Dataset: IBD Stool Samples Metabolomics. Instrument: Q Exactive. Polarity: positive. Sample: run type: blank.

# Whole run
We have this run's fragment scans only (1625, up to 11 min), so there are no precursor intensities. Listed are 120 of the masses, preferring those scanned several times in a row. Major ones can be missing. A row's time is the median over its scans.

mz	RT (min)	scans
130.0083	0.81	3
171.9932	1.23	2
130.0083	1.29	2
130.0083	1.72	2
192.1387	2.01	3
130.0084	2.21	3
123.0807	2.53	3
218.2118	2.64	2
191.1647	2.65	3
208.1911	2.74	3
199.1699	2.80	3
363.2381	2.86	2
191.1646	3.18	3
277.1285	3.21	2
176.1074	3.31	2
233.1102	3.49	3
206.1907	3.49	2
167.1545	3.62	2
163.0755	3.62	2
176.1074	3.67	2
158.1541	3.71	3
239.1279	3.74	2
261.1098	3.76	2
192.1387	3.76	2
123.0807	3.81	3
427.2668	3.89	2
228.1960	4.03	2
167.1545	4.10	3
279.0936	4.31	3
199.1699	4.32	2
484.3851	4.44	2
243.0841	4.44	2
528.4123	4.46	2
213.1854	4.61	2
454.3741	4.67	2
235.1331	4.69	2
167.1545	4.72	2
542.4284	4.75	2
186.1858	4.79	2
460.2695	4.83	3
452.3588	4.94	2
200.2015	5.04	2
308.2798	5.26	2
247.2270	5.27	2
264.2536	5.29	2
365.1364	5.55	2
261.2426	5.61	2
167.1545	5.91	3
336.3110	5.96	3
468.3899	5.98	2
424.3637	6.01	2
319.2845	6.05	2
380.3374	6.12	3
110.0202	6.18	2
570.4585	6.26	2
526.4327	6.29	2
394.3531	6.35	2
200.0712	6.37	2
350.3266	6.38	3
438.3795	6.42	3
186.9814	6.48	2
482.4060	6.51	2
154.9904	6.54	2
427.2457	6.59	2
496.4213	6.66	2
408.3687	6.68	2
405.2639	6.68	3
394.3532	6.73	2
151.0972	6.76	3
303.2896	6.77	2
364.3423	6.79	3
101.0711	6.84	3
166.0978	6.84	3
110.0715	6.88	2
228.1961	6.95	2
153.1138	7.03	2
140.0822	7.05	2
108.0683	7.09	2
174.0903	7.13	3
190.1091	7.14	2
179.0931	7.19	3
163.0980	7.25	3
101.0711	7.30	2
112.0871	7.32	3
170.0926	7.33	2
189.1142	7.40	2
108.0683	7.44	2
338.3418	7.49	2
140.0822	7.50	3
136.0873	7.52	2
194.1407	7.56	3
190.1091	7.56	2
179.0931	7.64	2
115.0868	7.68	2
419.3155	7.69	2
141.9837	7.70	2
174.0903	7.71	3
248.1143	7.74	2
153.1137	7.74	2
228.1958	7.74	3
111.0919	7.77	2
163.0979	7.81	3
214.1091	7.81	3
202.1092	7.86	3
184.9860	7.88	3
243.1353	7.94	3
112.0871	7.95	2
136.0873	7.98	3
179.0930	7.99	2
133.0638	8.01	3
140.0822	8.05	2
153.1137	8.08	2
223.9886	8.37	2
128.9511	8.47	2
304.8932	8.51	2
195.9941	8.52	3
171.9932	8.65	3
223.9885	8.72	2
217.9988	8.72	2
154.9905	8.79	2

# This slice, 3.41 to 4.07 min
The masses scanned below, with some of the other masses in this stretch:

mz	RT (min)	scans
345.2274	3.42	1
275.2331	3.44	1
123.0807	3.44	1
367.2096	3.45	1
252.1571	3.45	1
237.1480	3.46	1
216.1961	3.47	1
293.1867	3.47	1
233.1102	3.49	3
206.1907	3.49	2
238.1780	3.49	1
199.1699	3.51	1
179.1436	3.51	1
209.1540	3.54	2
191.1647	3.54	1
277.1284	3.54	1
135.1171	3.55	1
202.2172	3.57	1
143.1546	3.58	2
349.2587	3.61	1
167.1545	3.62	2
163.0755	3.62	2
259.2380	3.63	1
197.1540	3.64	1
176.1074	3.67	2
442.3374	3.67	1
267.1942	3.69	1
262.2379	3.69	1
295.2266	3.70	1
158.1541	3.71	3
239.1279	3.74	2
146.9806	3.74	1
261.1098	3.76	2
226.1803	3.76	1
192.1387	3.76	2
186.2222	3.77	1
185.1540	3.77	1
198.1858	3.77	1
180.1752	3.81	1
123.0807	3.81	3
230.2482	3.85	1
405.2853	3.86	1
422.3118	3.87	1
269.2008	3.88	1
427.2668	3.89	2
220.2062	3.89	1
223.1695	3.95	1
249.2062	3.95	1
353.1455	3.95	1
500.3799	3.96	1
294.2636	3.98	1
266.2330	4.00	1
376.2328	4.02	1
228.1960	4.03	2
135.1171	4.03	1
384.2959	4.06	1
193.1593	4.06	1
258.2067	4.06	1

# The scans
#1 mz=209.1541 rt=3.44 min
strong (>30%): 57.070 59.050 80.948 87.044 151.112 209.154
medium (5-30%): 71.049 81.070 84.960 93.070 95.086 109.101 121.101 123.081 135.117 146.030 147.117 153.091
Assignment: Ion C13H21O2+, likely [M+H]+ of C13H20O2; structure open.
Ranked candidates for C13H20O2 [M+H]+: CC(=O)C=CC12OC1(C)CCCC2(C)C (0.12); 3,6-dimethyl-9-prop-1-en-2-yl-1,4-dioxaspiro[4.5]dec-6-ene, C=C(C)C1CC=C(C)C2(C1)OCC(C)O2 (0.03); not listed (0.85)
Annotated peaks: m/z 209.154 C13H21O2+ precursor; m/z 153.091 C9H13O2+ (C4H8 lost); m/z 151.112 C10H15O+ (C3H6O lost); m/z 147.117 C11H15+ (C2H6O2 lost); m/z 135.117 C10H15+ (C3H6O2 lost); m/z 123.081 C8H11O+ (C5H10O lost); m/z 121.101 C9H13+ (C4H8O2 lost); m/z 109.101 C8H13+ (C5H8O2 lost); m/z 95.086 C7H11+ (C6H10O2 lost); m/z 93.070 C7H9+ (C6H12O2 lost); m/z 87.044 C4H7O2+ (C9H14 lost); m/z 81.070 C6H9+ (C7H12O2 lost); m/z 71.049 C4H7O+ (C9H14O lost); m/z 59.050 C3H7O+ (C10H14O lost); m/z 57.070 C4H9+ (C9H12O2 lost)

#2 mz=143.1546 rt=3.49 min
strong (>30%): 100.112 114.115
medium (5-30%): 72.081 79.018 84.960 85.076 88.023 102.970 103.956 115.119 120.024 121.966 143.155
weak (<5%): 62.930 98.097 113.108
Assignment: Ion C8H19N2+, likely [M+H]+ of C8H18N2; structure open.
Annotated peaks: m/z 143.155 C8H19N2+ precursor; m/z 113.108 C6H13N2+ (C2H6 lost); m/z 100.112 C6H14N+ (C2H5N lost); m/z 98.097 C6H12N+ (C2H7N lost); m/z 85.076 C4H9N2+ (C4H10 lost); m/z 72.081 C4H10N+ (C4H9N lost)

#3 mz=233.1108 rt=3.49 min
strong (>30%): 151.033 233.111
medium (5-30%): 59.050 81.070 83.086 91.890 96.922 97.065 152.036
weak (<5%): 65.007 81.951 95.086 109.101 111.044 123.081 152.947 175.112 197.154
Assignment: Ion C13H17N2S+, likely [M+H]+ of C13H16N2S; structure open.
Annotated peaks: m/z 233.111 C13H17N2S+ precursor; m/z 151.033 C7H7N2S+ (C6H10 lost); m/z 109.101 C8H13+ (C5H4N2S lost); m/z 95.086 C7H11+ (C6H6N2S lost); m/z 83.086 C6H11+ (C7H6N2S lost); m/z 81.070 C6H9+ (C7H8N2S lost)

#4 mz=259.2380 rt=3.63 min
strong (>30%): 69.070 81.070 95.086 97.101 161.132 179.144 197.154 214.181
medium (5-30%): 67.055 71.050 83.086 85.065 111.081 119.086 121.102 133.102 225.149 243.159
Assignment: Best ion formula, uncertain: C14H31N2O2+. The call may need more than this one scan.
Annotated peaks: m/z 214.181 C12H24NO2+ (C2H7N lost); m/z 133.102 C10H13+; m/z 121.102 C9H13+; m/z 119.086 C9H11+; m/z 111.081 C7H11O+; m/z 97.101 C7H13+ (C7H18N2O2 lost); m/z 95.086 C7H11+; m/z 85.065 C5H9O+ (C9H22N2O lost); m/z 83.086 C6H11+ (C8H20N2O2 lost); m/z 81.070 C6H9+; m/z 71.050 C4H7O+ (C10H24N2O lost); m/z 69.070 C5H9+ (C9H22N2O2 lost); m/z 67.055 C5H7+

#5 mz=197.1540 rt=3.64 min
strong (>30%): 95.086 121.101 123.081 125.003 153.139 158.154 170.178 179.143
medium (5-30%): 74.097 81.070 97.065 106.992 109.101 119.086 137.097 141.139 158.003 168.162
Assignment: Ion C12H21O2+, likely [M+H]+ of C12H20O2; structure open. Some main peaks are unassigned, so the spectrum may be mixed.

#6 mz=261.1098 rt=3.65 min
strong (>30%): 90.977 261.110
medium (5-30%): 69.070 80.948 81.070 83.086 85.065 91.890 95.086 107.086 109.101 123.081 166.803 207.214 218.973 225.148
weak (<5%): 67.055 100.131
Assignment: Best ion formula, uncertain: C13H18NaO4+. This ion alone may not settle the call.

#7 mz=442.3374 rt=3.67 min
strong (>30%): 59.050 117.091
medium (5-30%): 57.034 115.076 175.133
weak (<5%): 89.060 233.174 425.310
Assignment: Likely PPG (7), CC(O)COC(C)COC(C)COC(C)COC(C)COC(C)COC(C)CO (C21H44O8, [M+NH4]+). Likely class: Organooxygen compounds.
Ranked candidates for C21H44O8 [M+NH4]+: PPG (7), CC(O)COC(C)COC(C)COC(C)COC(C)COC(C)COC(C)CO (0.85); CC(O)COCC(C)OCC(C)OCC(C)OCC(C)OCC(C)OCC(C)O (0.03); not listed (0.12)
Annotated peaks: m/z 233.174 C12H25O4+; m/z 175.133 C9H19O3+; m/z 117.091 C6H13O2+; m/z 115.076 C6H11O2+; m/z 59.050 C3H7O+; m/z 57.034 C3H5O+

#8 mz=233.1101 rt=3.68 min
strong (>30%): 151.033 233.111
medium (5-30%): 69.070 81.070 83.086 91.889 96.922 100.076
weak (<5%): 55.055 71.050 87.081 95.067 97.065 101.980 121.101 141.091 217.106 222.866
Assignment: Ion C13H17N2S+, likely [M+H]+ of C13H16N2S; structure open. This scan alone may not settle the call.
Annotated peaks: m/z 233.111 C13H17N2S+ precursor; m/z 151.033 C7H7N2S+ (C6H10 lost); m/z 121.101 C9H13+ (C4H4N2S lost); m/z 83.086 C6H11+ (C7H6N2S lost); m/z 81.070 C6H9+ (C7H8N2S lost); m/z 69.070 C5H9+ (C8H8N2S lost); m/z 55.055 C4H7+ (C9H10N2S lost)

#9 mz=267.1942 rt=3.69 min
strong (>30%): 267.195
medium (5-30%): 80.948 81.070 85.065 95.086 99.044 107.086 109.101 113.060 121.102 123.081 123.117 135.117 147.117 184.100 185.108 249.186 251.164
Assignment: Best ion formula, uncertain: C14H28NaO3+. This ion alone may not settle the call.
Annotated peaks: m/z 267.195 C14H28NaO3+ precursor; m/z 147.117 C11H15+; m/z 135.117 C10H15+; m/z 123.117 C9H15+; m/z 123.081 C8H11O+; m/z 121.102 C9H13+; m/z 113.060 C6H9O2+; m/z 109.101 C8H13+; m/z 107.086 C8H11+; m/z 99.044 C5H7O2+; m/z 95.086 C7H11+; m/z 85.065 C5H9O+ (C9H19NaO2 lost); m/z 81.070 C6H9+

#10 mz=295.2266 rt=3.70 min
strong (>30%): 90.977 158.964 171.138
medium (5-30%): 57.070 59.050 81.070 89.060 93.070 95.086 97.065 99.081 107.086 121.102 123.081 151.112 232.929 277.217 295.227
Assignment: Ion C18H31O3+, likely [M+H]+ of C18H30O3; structure open. This scan alone may not settle the call.
Annotated peaks: m/z 295.227 C18H31O3+ precursor; m/z 277.217 C18H29O2+ (H2O lost); m/z 171.138 C10H19O2+ (C8H12O lost); m/z 151.112 C10H15O+ (C8H16O2 lost); m/z 123.081 C8H11O+ (C10H20O2 lost); m/z 121.102 C9H13+ (C9H18O3 lost); m/z 107.086 C8H11+ (C10H20O3 lost); m/z 99.081 C6H11O+ (C12H20O2 lost); m/z 97.065 C6H9O+ (C12H22O2 lost); m/z 95.086 C7H11+; m/z 93.070 C7H9+; m/z 81.070 C6H9+; m/z 59.050 C3H7O+; m/z 57.070 C4H9+

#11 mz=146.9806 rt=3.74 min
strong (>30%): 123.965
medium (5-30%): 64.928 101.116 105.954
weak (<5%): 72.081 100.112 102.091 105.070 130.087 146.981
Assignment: Likely inorganic or metal-containing ion.

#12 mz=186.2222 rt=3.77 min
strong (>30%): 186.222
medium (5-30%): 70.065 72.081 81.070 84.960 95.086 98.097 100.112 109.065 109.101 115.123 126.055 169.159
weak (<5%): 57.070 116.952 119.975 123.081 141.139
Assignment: Low-mass fragments fit 100.112 C6H14N+, 72.081 C4H10N+, 57.070 C4H9+. No confident formula. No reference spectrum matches.

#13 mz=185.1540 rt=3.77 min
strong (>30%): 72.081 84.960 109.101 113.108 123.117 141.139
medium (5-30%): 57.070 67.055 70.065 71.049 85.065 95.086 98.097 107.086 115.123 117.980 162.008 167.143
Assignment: Precursor loses H2O to 167.143. Low-mass fragments fit 167.143 C11H19O+, 141.139 C8H17N2+, 123.117 C9H15+, 115.123 C6H15N2+, 113.108 C6H13N2+, 109.101 C8H13+, 95.086 C7H11+, 85.065 C5H9O+, 71.049 C4H7O+, 67.055 C5H7+, 57.070 C4H9+. No confident formula. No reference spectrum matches.

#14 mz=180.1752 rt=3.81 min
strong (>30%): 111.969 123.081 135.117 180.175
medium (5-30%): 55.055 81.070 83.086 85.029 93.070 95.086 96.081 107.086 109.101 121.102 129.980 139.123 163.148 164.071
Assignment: Ion formula C12H22N+; adduct and structure open. May be an in-source fragment.
Annotated peaks: m/z 180.175 C12H22N+ precursor; m/z 163.148 C12H19+ (NH3 lost); m/z 135.117 C10H15+ (C2H7N lost); m/z 121.102 C9H13+ (C3H9N lost); m/z 109.101 C8H13+ (C4H9N lost); m/z 107.086 C8H11+ (C4H11N lost); m/z 96.081 C6H10N+ (C6H12 lost); m/z 95.086 C7H11+ (C5H11N lost); m/z 93.070 C7H9+ (C5H13N lost); m/z 83.086 C6H11+ (C6H11N lost); m/z 81.070 C6H9+ (C6H13N lost); m/z 55.055 C4H7+ (C8H15N lost)

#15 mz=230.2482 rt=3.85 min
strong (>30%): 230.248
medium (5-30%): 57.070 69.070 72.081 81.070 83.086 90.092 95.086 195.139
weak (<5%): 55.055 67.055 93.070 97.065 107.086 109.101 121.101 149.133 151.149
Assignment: Best ion formula, uncertain: C14H32NO+.
Annotated peaks: m/z 230.248 C14H32NO+ precursor; m/z 109.101 C8H13+; m/z 95.086 C7H11+; m/z 90.092 C4H12NO+ (C10H20 lost); m/z 83.086 C6H11+; m/z 81.070 C6H9+; m/z 72.081 C4H10N+ (C10H22O lost); m/z 69.070 C5H9+; m/z 67.055 C5H7+; m/z 57.070 C4H9+ (C10H23NO lost); m/z 55.055 C4H7+

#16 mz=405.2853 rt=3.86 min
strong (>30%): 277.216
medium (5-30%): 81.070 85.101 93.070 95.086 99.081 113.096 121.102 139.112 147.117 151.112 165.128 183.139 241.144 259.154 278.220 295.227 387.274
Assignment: A weak lead: MG 18:1;O3, C21H40O7, [M+H]+.
Annotated peaks: m/z 387.274 C21H39O6+ (H2O lost); m/z 295.227 C18H31O3+; m/z 277.216 C18H29O2+; m/z 259.154 C13H23O5+ (C8H18O2 lost); m/z 183.139 C11H19O2+; m/z 165.128 C11H17O+; m/z 151.112 C10H15O+; m/z 147.117 C11H15+; m/z 139.112 C9H15O+; m/z 121.102 C9H13+; m/z 113.096 C7H13O+; m/z 99.081 C6H11O+; m/z 95.086 C7H11+; m/z 93.070 C7H9+; m/z 85.101 C6H13+; m/z 81.070 C6H9+

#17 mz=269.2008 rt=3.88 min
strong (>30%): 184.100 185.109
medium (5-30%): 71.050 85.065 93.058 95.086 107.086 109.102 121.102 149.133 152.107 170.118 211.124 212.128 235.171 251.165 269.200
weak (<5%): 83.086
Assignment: Tentatively 6PPD, CC(C)CC(C)Nc1ccc(Nc2ccccc2)cc1 or a related isomer (C18H24N2, [M+H]+). Likely class: Organonitrogen compounds.
Ranked candidates for C18H24N2 [M+H]+: 6PPD, CC(C)CC(C)Nc1ccc(Nc2ccccc2)cc1 (0.34); not listed (0.66)
Annotated peaks: m/z 269.200 C18H25N2+ precursor; m/z 211.124 C14H15N2+ (C4H10 lost); m/z 184.100 C12H12N2+•; m/z 149.133 C11H17+ (C7H8N2 lost); m/z 121.102 C9H13+ (C9H12N2 lost); m/z 109.102 C8H13+ (C10H12N2 lost); m/z 107.086 C8H11+ (C10H14N2 lost); m/z 95.086 C7H11+ (C11H14N2 lost); m/z 83.086 C6H11+ (C12H14N2 lost)

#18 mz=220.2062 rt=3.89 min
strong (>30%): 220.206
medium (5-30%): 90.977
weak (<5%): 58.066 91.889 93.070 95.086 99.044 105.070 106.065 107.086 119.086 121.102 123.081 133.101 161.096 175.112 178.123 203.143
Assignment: Best ion formula, uncertain: C15H26N+.

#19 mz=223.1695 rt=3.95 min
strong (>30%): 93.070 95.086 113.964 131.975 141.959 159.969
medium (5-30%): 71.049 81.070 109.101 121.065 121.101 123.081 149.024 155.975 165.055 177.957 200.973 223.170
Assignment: Ion formula C14H23O2+; adduct and structure open. This scan alone may not settle the call.
Annotated peaks: m/z 223.170 C14H23O2+ precursor; m/z 123.081 C8H11O+ (C6H12O lost); m/z 121.101 C9H13+ (C5H10O2 lost); m/z 121.065 C8H9O+ (C6H14O lost); m/z 109.101 C8H13+ (C6H10O2 lost); m/z 95.086 C7H11+ (C7H12O2 lost); m/z 93.070 C7H9+ (C7H14O2 lost); m/z 81.070 C6H9+ (C8H14O2 lost); m/z 71.049 C4H7O+ (C10H16O lost)

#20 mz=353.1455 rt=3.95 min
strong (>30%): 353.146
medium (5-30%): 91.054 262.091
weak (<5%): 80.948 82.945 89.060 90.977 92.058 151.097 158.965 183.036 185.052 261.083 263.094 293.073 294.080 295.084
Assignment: Likely Benzyltriphenylphosphonium, c1ccc(C[P+](c2ccccc2)(c2ccccc2)c2ccccc2)cc1 (C25H22P, [M]+).

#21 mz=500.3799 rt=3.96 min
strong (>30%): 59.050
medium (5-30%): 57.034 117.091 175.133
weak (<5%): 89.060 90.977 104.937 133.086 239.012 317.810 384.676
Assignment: Likely PPG (8), CC(O)COC(C)COC(C)COC(C)COC(C)COC(C)COC(C)COC(C)CO (C24H50O9, [M+NH4]+). Likely class: Organooxygen compounds.
Ranked candidates for C24H50O9 [M+NH4]+: PPG (8), CC(O)COC(C)COC(C)COC(C)COC(C)COC(C)COC(C)COC(C)CO (0.71); CC(O)COC(C)COC(C)COC(C)COCC(C)OCC(C)OCC(C)OCC(C)O (0.06); not listed (0.23)
Annotated peaks: m/z 175.133 C9H19O3+; m/z 117.091 C6H13O2+; m/z 89.060 C4H9O2+; m/z 59.050 C3H7O+; m/z 57.034 C3H5O+

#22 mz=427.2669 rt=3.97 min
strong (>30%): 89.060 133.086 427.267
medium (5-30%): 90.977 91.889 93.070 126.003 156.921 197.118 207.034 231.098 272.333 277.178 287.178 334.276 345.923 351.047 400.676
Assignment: Appears at about the same time as scan 16, and together they fit one molecule, C21H40O7, as [M+H]+ there and [M+Na]+ here. Going by this scan only: Low-mass fragments fit 133.086 C6H13O3+, 93.070 C7H9+, 89.060 C4H9O2+. No confident formula. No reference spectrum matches.

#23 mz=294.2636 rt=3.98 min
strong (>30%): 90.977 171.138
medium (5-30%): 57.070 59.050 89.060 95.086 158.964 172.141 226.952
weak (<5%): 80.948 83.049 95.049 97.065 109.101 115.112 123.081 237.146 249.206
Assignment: Low-mass fragments fit 89.060 C4H9O2+, 59.050 C3H7O+, 57.070 C4H9+. No confident formula. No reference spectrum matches.

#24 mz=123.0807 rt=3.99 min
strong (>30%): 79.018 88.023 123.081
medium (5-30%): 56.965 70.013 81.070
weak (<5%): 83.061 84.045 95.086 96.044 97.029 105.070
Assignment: Ion C8H11O+, likely [M+H]+ of C8H10O; structure open.

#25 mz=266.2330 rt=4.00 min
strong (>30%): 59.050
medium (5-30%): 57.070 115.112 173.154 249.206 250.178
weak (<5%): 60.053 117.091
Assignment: Tentatively Tri(propylene glycol) butyl ether, CCCCOCC(C)OCC(C)OCC(C)O or a related isomer (C13H28O4, [M+NH4]+). Likely class: Organooxygen compounds.
Ranked candidates for C13H28O4 [M+NH4]+: Tri(propylene glycol) butyl ether, CCCCOCC(C)OCC(C)OCC(C)O (0.36); 3-[3-(3-butoxypropoxy)propoxy]propan-1-ol, CCCCOCCCOCCCOCCCO (0.14); not listed (0.50)
Annotated peaks: m/z 249.206 C13H29O4+ (NH3 lost); m/z 173.154 C10H21O2+; m/z 117.091 C6H13O2+; m/z 115.112 C7H15O+; m/z 59.050 C3H7O+; m/z 57.070 C4H9+

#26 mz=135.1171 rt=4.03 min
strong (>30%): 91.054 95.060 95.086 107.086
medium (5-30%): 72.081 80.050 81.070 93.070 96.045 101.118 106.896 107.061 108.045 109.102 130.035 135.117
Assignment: Tentatively Carveol, C=C(C)C1CC=C(C)C(O)C1 (C10H16O, [M+H-H2O]+).
Ranked candidates for C10H16O [M+H-H2O]+: Carveol, C=C(C)C1CC=C(C)C(O)C1 (0.51); Perillyl alcohol, C=C(C)C1CC=C(CO)CC1 (0.05); not listed (0.44)
Annotated peaks: m/z 135.117 C10H15+ precursor; m/z 109.102 C8H13+ (C2H2 lost); m/z 107.086 C8H11+ (C2H4 lost); m/z 95.086 C7H11+ (C3H4 lost); m/z 93.070 C7H9+ (C3H6 lost); m/z 91.054 C7H7+ (C3H8 lost); m/z 81.070 C6H9+ (C4H6 lost)

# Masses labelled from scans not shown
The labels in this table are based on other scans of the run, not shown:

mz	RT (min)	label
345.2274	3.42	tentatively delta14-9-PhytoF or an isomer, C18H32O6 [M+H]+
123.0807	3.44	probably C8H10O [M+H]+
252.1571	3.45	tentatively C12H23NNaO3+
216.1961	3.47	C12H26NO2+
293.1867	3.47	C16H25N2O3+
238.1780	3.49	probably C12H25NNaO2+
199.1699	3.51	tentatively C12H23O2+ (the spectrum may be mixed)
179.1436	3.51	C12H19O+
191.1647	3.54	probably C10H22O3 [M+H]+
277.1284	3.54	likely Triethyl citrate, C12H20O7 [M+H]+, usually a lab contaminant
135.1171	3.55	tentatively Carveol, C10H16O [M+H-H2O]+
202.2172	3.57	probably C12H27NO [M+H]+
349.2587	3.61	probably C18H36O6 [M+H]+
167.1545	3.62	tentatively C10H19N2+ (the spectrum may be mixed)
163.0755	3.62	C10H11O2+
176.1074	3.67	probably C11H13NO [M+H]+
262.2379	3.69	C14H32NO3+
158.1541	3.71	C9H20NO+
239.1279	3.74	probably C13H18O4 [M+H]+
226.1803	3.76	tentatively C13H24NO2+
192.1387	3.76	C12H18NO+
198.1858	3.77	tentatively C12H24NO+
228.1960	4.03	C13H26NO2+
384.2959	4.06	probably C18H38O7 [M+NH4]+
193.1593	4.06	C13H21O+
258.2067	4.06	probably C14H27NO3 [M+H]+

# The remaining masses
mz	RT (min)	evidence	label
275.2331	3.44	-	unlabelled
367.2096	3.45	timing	probably [M+Na]+ of the molecule that gives 345.2274 (tentatively delta14-9-PhytoF or an isomer)
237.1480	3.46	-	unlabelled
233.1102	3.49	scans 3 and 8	probably C13H16N2S [M+H]+
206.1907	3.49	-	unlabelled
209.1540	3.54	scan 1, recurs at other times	probably C13H20O2 [M+H]+ (perhaps background, or a peak's tail)
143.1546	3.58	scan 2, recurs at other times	probably C8H18N2 [M+H]+ (perhaps background, or a peak's tail)
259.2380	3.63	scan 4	tentatively C14H31N2O2+
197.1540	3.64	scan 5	probably C12H20O2 [M+H]+ (the spectrum may be mixed)
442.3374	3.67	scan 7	likely PPG (7), C21H44O8 [M+NH4]+, usually a lab contaminant
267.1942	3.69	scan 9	tentatively C14H28NaO3+
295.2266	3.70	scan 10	probably C18H30O3 [M+H]+
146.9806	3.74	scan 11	probably an inorganic or metal-containing ion
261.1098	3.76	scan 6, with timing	probably [M+Na]+ of the molecule that gives 239.1279 (C13H18O4)
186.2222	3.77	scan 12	unlabelled
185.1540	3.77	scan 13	unlabelled
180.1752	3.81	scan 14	probably C12H22N+
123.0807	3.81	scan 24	probably C8H10O [M+H]+
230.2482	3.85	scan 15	tentatively C14H32NO+
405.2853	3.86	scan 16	tentatively MG 18:1;O3, C21H40O7 [M+H]+
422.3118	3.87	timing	probably [M+NH4]+ of the molecule that gives 405.2853 (tentatively MG 18:1;O3)
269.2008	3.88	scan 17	tentatively 6PPD or an isomer, C18H24N2 [M+H]+, usually a lab contaminant
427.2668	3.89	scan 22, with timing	probably [M+Na]+ of the molecule that gives 405.2853 (tentatively MG 18:1;O3)
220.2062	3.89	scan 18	tentatively C15H26N+
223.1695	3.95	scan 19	probably C14H23O2+
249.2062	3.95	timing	probably [M+H]+ of the molecule that gives 266.2330 (tentatively Tri(propylene glycol) butyl ether or an isomer), usually a lab contaminant
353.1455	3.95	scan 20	likely Benzyltriphenylphosphonium, C25H22P [M]+, usually a lab contaminant
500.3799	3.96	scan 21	likely PPG (8), C24H50O9 [M+NH4]+, usually a lab contaminant
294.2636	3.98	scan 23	unlabelled
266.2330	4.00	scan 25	tentatively Tri(propylene glycol) butyl ether or an isomer, C13H28O4 [M+NH4]+, usually a lab contaminant
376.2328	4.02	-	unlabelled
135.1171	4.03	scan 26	tentatively Carveol, C10H16O [M+H-H2O]+

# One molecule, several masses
- At 3.42 min, 2 masses probably come from one molecule, tentatively delta14-9-PhytoF or an isomer (C18H32O6): 345.2274 [M+H]+ and 367.2096 [M+Na]+.
- At 3.74 min, 2 masses probably come from one molecule, C13H18O4: 239.1279 [M+H]+ and 261.1098 [M+Na]+.
- At 3.86 min, 3 masses probably come from one molecule, tentatively MG 18:1;O3 (C21H40O7): 405.2853 [M+H]+, 427.2668 [M+Na]+ and 422.3118 [M+NH4]+.
- At 4.00 min, 2 masses probably come from one molecule, tentatively Tri(propylene glycol) butyl ether or an isomer (C13H28O4), usually a lab contaminant: 266.2330 [M+NH4]+ and 249.2062 [M+H]+.